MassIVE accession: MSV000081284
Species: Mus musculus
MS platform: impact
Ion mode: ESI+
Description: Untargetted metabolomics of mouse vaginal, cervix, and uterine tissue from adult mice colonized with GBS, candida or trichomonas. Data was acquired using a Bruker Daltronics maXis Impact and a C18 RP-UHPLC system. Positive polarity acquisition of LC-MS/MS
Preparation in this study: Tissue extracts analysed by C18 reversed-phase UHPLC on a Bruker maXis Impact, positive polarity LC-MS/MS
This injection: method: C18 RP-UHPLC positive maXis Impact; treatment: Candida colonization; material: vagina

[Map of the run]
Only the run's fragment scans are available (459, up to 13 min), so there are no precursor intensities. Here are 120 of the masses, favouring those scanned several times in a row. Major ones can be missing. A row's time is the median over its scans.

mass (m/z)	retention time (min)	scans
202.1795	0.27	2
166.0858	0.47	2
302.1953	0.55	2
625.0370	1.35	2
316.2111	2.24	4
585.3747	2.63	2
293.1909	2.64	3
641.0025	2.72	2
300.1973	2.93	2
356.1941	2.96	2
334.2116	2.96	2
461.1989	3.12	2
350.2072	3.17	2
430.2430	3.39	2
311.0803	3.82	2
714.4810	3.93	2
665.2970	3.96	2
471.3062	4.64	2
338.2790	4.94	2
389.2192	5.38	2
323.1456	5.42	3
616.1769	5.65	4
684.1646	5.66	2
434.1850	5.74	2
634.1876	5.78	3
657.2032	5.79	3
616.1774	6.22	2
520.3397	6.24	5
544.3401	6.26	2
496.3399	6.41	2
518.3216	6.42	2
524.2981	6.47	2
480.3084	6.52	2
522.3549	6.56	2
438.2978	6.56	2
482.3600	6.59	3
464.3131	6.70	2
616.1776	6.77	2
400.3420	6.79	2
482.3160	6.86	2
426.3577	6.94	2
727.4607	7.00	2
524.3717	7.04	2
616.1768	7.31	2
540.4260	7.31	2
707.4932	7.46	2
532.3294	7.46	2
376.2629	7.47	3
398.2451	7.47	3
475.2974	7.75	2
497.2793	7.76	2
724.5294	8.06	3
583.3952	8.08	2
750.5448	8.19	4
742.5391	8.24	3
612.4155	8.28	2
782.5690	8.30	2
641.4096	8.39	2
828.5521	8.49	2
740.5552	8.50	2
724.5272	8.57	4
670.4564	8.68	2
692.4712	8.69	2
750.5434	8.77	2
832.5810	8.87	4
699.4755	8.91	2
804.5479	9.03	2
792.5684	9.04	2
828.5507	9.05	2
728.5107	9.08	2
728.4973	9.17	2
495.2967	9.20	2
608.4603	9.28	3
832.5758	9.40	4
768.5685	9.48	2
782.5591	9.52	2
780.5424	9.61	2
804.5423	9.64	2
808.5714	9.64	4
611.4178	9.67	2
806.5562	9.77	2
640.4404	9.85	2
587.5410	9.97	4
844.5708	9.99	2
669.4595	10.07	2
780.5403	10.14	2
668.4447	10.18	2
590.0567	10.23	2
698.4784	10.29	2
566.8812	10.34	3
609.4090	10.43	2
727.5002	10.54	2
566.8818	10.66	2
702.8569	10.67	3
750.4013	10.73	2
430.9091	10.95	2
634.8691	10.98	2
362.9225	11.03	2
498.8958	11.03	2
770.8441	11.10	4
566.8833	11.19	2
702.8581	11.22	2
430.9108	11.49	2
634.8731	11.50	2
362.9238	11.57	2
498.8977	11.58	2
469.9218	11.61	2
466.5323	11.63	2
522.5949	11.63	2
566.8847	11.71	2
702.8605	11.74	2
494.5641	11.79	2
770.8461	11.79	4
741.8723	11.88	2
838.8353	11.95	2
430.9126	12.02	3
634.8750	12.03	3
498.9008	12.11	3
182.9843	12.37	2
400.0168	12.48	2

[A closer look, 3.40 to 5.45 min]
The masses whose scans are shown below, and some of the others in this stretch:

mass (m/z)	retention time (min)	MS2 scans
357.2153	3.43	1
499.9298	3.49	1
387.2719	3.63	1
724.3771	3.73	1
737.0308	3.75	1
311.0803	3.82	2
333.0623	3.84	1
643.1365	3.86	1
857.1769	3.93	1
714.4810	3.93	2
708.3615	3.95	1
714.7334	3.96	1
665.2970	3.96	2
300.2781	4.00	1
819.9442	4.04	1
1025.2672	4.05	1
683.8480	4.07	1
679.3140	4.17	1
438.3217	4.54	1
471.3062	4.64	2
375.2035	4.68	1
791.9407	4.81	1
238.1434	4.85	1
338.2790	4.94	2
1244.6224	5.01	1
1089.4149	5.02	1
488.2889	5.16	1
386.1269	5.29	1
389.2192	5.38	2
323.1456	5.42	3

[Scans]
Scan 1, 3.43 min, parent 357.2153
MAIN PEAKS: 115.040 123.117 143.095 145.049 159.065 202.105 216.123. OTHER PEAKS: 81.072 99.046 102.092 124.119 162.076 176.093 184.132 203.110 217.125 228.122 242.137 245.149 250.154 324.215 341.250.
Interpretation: Reads as magnesium adduct ion (MgC17H34N2O2Cl+).

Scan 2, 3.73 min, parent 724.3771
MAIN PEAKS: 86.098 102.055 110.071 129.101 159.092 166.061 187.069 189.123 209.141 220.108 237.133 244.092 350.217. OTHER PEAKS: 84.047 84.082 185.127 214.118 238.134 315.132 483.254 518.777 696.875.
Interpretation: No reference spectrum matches. Formula: undetermined. Fragments with one fitting formula: 159.092 C10H11N2+, 110.071 C5H8N3+, 102.055 C4H8NO2+.

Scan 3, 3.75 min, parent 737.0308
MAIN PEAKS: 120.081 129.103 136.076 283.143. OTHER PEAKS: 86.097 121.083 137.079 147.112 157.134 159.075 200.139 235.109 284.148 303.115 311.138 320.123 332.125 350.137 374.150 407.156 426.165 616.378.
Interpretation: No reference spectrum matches. Formula: undetermined. Fragments with one fitting formula: 147.112 C6H15N2O2+, 129.103 C6H13N2O+, 120.081 C8H10N+, 86.097 C5H12N+.

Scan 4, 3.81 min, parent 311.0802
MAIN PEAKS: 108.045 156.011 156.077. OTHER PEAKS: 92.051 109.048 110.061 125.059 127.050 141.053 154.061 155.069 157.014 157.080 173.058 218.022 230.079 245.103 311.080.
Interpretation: [M+H]+ of C12H14N4O4S, probably Sulfadimethoxine, COc1cc(NS(=O)(=O)c2ccc(N)cc2)nc(OC)n1. Likely class: Benzene and substituted derivatives.
Assigned peaks: m/z 108.045 C6H6NO+ | m/z 154.061 C6H8N3O2+ (*Nc1cc(OC)nc(OC)n1) | m/z 156.011 C6H6NO2S+ (*S(=O)(=O)c1ccc(N)cc1) | m/z 156.077 C6H10N3O2+ (*Nc1cc(OC)nc(OC)n1) | m/z 218.022 C6H8N3O4S+ (*S(=O)(=O)Nc1cc(OC)nc(OC)n1) | m/z 245.103 C12H13N4O2+ loss of H2O2S | m/z 311.080 C12H15N4O4S+ (precursor)
Structure candidates for C12H14N4O4S [M+H]+, most likely first: Sulfadimethoxine, COc1cc(NS(=O)(=O)c2ccc(N)cc2)nc(OC)n1: 79% | sulphamoprine, COc1cc(OC)nc(NS(=O)(=O)c2ccc(N)cc2)n1: 9% | Sulfadoxine, COc1ncnc(NS(=O)(=O)c2ccc(N)cc2)c1OC: 5% | not listed: 7%

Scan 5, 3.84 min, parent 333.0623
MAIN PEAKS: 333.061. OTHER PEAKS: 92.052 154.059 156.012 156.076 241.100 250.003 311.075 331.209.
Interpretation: Comes out with scan 4, and together they fit one molecule, C12H14N4O4S, as [M+H]+ there and [M+Na]+ here. That would make the ion C12H14N4NaO4S+.
Assigned peaks: m/z 92.052 C3H10NS+ | m/z 154.059 C4H9N3NaO2+ loss of C8H5NO2S | m/z 156.012 C6H6NO2S+ loss of C6H8N3NaO2 | m/z 156.076 C6H10N3O2+ loss of C6H4NNaO2S | m/z 333.061 C12H14N4NaO4S+ (precursor)

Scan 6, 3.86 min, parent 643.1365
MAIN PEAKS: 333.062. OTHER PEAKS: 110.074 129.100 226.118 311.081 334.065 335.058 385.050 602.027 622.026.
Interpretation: Comes out with scan 4, and together they fit one molecule, C12H14N4O4S, as [M+H]+ there and [2M+Na]+ here. The ion is then C24H28N8NaO8S2+.

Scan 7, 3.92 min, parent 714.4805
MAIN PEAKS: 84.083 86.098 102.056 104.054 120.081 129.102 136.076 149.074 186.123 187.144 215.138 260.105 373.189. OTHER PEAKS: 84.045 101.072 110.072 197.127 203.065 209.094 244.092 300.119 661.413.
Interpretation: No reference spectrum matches. Formula: undetermined. Fragments with one fitting formula: 120.081 C8H10N+, 102.056 C4H8NO2+, 84.045 C4H6NO+.

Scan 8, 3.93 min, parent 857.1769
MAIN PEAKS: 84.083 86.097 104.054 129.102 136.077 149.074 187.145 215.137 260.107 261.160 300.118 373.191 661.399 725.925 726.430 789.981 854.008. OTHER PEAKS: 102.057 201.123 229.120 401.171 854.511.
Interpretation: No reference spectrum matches. Formula: undetermined. Fragments with one fitting formula: 86.097 C5H12N+.

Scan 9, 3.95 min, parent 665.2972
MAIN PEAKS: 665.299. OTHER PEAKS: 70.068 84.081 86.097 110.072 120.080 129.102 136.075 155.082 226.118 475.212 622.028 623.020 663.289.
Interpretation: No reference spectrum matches. Formula: undetermined. Fragments with one fitting formula: 120.080 C8H10N+, 86.097 C5H12N+, 84.081 C5H10N+.

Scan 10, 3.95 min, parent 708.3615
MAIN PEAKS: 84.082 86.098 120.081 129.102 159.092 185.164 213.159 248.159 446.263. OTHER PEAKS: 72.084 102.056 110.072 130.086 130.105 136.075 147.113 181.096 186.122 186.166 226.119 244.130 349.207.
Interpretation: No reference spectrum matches. Formula: undetermined. Fragments with one fitting formula: 159.092 C10H11N2+, 147.113 C6H15N2O2+, 120.081 C8H10N+, 84.082 C5H10N+.

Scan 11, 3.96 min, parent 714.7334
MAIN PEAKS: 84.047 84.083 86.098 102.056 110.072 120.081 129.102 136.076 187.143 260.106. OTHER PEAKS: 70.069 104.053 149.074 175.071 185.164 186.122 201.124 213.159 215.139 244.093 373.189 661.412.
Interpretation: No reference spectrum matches. Formula: undetermined. Fragments with one fitting formula: 136.076 C8H10NO+, 120.081 C8H10N+.

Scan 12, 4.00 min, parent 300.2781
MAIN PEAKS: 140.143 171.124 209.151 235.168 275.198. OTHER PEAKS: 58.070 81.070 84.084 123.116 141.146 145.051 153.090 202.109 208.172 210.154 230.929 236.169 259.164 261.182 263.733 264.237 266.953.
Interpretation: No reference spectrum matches. Formula: undetermined. Fragments with one fitting formula: 81.070 C6H9+.

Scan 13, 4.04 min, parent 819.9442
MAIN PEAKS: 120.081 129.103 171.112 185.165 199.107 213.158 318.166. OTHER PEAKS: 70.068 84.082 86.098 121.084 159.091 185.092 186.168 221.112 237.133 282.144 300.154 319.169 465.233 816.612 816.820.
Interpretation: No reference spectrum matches. Formula: undetermined. Fragments with one fitting formula: 159.091 C10H11N2+, 129.103 C6H13N2O+, 120.081 C8H10N+.

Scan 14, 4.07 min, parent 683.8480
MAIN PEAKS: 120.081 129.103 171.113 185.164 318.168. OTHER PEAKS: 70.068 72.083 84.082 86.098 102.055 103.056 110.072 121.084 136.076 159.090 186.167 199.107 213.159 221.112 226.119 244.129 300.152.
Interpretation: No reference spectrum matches. Formula: undetermined. Fragments with one fitting formula: 136.076 C8H10NO+, 129.103 C6H13N2O+, 120.081 C8H10N+, 102.055 C4H8NO2+, 86.098 C5H12N+.

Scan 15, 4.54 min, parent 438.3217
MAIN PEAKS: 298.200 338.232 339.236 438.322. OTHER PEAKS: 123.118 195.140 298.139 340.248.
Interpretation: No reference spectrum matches. Ranked ion formulas (unconfirmed): C25H44NO5+, score 0.78. Under C25H44NO5+: peaks explained: 338.232 C19H32NO4+, 298.200 C16H28NO4+.

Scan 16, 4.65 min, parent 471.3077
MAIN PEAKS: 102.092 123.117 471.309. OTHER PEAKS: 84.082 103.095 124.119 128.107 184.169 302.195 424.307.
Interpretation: Likely formula C24H42N2O7 ([M+H]+, ion C24H43N2O7+).
Assigned peaks: m/z 84.082 C5H10N+ | m/z 102.092 C5H12NO+ | m/z 123.117 C9H15+ | m/z 128.107 C7H14NO+ | m/z 302.195 C15H28NO5+ loss of C9H15NO2 | m/z 471.309 C24H43N2O7+ (precursor)

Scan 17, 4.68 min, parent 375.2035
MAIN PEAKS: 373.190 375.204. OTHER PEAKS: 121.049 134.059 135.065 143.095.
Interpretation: Best ion formula, uncertain: C22H28N2NaO2+. This ion alone may not settle the call.

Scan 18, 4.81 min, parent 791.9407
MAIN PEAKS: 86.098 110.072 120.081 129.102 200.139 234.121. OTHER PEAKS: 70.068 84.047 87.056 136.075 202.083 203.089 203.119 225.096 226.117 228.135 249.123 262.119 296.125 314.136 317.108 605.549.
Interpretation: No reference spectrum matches. Formula: undetermined. Fragments with one fitting formula: 120.081 C8H10N+, 87.056 C3H7N2O+.

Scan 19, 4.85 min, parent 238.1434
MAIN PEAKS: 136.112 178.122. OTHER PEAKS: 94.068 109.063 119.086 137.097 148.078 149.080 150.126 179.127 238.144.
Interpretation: Likely formula C13H19NO3 ([M+H]+, ion C13H20NO3+).
Assigned peaks: m/z 119.086 C9H11+ loss of C4H9NO3 | m/z 136.112 C9H14N+ loss of C4H6O3 | m/z 137.097 C9H13O+ loss of C4H7NO2 | m/z 178.122 C11H16NO+ loss of C2H4O2 | m/z 238.144 C13H20NO3+ (precursor)

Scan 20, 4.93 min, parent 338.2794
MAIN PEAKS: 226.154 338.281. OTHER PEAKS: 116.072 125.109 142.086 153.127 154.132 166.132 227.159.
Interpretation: Best ion formula, uncertain: C19H36N3O2+.
Assigned peaks: m/z 142.086 C7H12NO2+ loss of C12H24N2 | m/z 153.127 C10H17O+ loss of C9H19N3O | m/z 226.154 C11H20N3O2+ loss of C8H16 | m/z 338.281 C19H36N3O2+ (precursor)

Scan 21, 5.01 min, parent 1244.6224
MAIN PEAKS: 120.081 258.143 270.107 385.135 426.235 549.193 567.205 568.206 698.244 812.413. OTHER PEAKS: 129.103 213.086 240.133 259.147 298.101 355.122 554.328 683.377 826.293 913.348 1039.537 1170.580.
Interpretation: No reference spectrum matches. Formula: undetermined. Fragments with one fitting formula: 129.103 C6H13N2O+, 120.081 C8H10N+.

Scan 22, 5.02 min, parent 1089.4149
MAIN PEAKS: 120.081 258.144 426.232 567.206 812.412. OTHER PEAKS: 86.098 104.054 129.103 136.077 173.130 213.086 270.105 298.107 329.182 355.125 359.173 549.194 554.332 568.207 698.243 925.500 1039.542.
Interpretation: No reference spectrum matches. Formula: undetermined. Fragments with one fitting formula: 136.077 C8H10NO+, 129.103 C6H13N2O+, 120.081 C8H10N+, 86.098 C5H12N+.

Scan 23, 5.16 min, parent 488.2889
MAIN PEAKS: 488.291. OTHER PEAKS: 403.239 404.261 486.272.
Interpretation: Best ion formula, uncertain: C28H39N3NaO3+. A better scan would help confirm this.
Assigned peaks: m/z 404.261 C27H34NO2+ loss of CH5N2NaO | m/z 488.291 C28H39N3NaO3+ (precursor)

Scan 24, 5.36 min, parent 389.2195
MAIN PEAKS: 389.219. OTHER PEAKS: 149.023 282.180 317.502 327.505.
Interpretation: Best ion formula, uncertain: C23H30N2NaO2+. A better scan would help confirm this.

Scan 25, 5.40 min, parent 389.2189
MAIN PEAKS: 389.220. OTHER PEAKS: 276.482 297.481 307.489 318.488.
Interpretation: Best ion formula, uncertain: C23H30N2NaO2+. A better scan would help confirm this.

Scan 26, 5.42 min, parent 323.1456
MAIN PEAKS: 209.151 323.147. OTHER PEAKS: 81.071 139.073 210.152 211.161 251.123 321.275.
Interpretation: Best ion formula, uncertain: C15H24NaO6+. A better scan would help confirm this.
Assigned peaks: m/z 139.073 C6H12NaO2+ loss of C9H12O4 | m/z 209.151 C11H22NaO2+ loss of C4H2O4 | m/z 323.147 C15H24NaO6+ (precursor)

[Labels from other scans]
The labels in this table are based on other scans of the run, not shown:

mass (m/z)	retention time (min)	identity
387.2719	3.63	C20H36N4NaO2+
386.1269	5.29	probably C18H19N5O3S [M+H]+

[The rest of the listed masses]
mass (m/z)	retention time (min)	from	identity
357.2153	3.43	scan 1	probably a magnesium adduct ion
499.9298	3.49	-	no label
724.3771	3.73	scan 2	no label
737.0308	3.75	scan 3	no label
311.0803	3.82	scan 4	likely Sulfadimethoxine, C12H14N4O4S [M+H]+, often an added standard
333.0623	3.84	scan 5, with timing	probably [M+Na]+ of the molecule that gives 311.0803 (likely Sulfadimethoxine), often an added standard
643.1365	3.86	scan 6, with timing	probably [2M+Na]+ of the molecule that gives 311.0803 (likely Sulfadimethoxine), often an added standard
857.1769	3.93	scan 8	no label
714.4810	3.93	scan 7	no label
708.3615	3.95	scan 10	no label
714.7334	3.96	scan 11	no label
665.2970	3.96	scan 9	no label
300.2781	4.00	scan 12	no label
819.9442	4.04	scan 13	no label
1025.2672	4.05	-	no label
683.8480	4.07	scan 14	no label
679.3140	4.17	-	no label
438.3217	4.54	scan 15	no label
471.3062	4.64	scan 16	probably C24H42N2O7 [M+H]+
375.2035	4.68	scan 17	tentatively C22H28N2NaO2+
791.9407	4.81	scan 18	no label
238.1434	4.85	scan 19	probably C13H19NO3 [M+H]+
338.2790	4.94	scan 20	tentatively C19H36N3O2+
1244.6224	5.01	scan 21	no label
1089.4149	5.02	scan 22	no label
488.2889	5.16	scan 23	tentatively C28H39N3NaO3+
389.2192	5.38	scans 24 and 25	tentatively C23H30N2NaO2+
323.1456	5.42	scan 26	tentatively C15H24NaO6+

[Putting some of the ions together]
- At 3.82 min, 3 masses probably come from one molecule, likely Sulfadimethoxine (C12H14N4O4S), often an added standard: 311.0803 [M+H]+, 333.0623 [M+Na]+ and 643.1365 [2M+Na]+.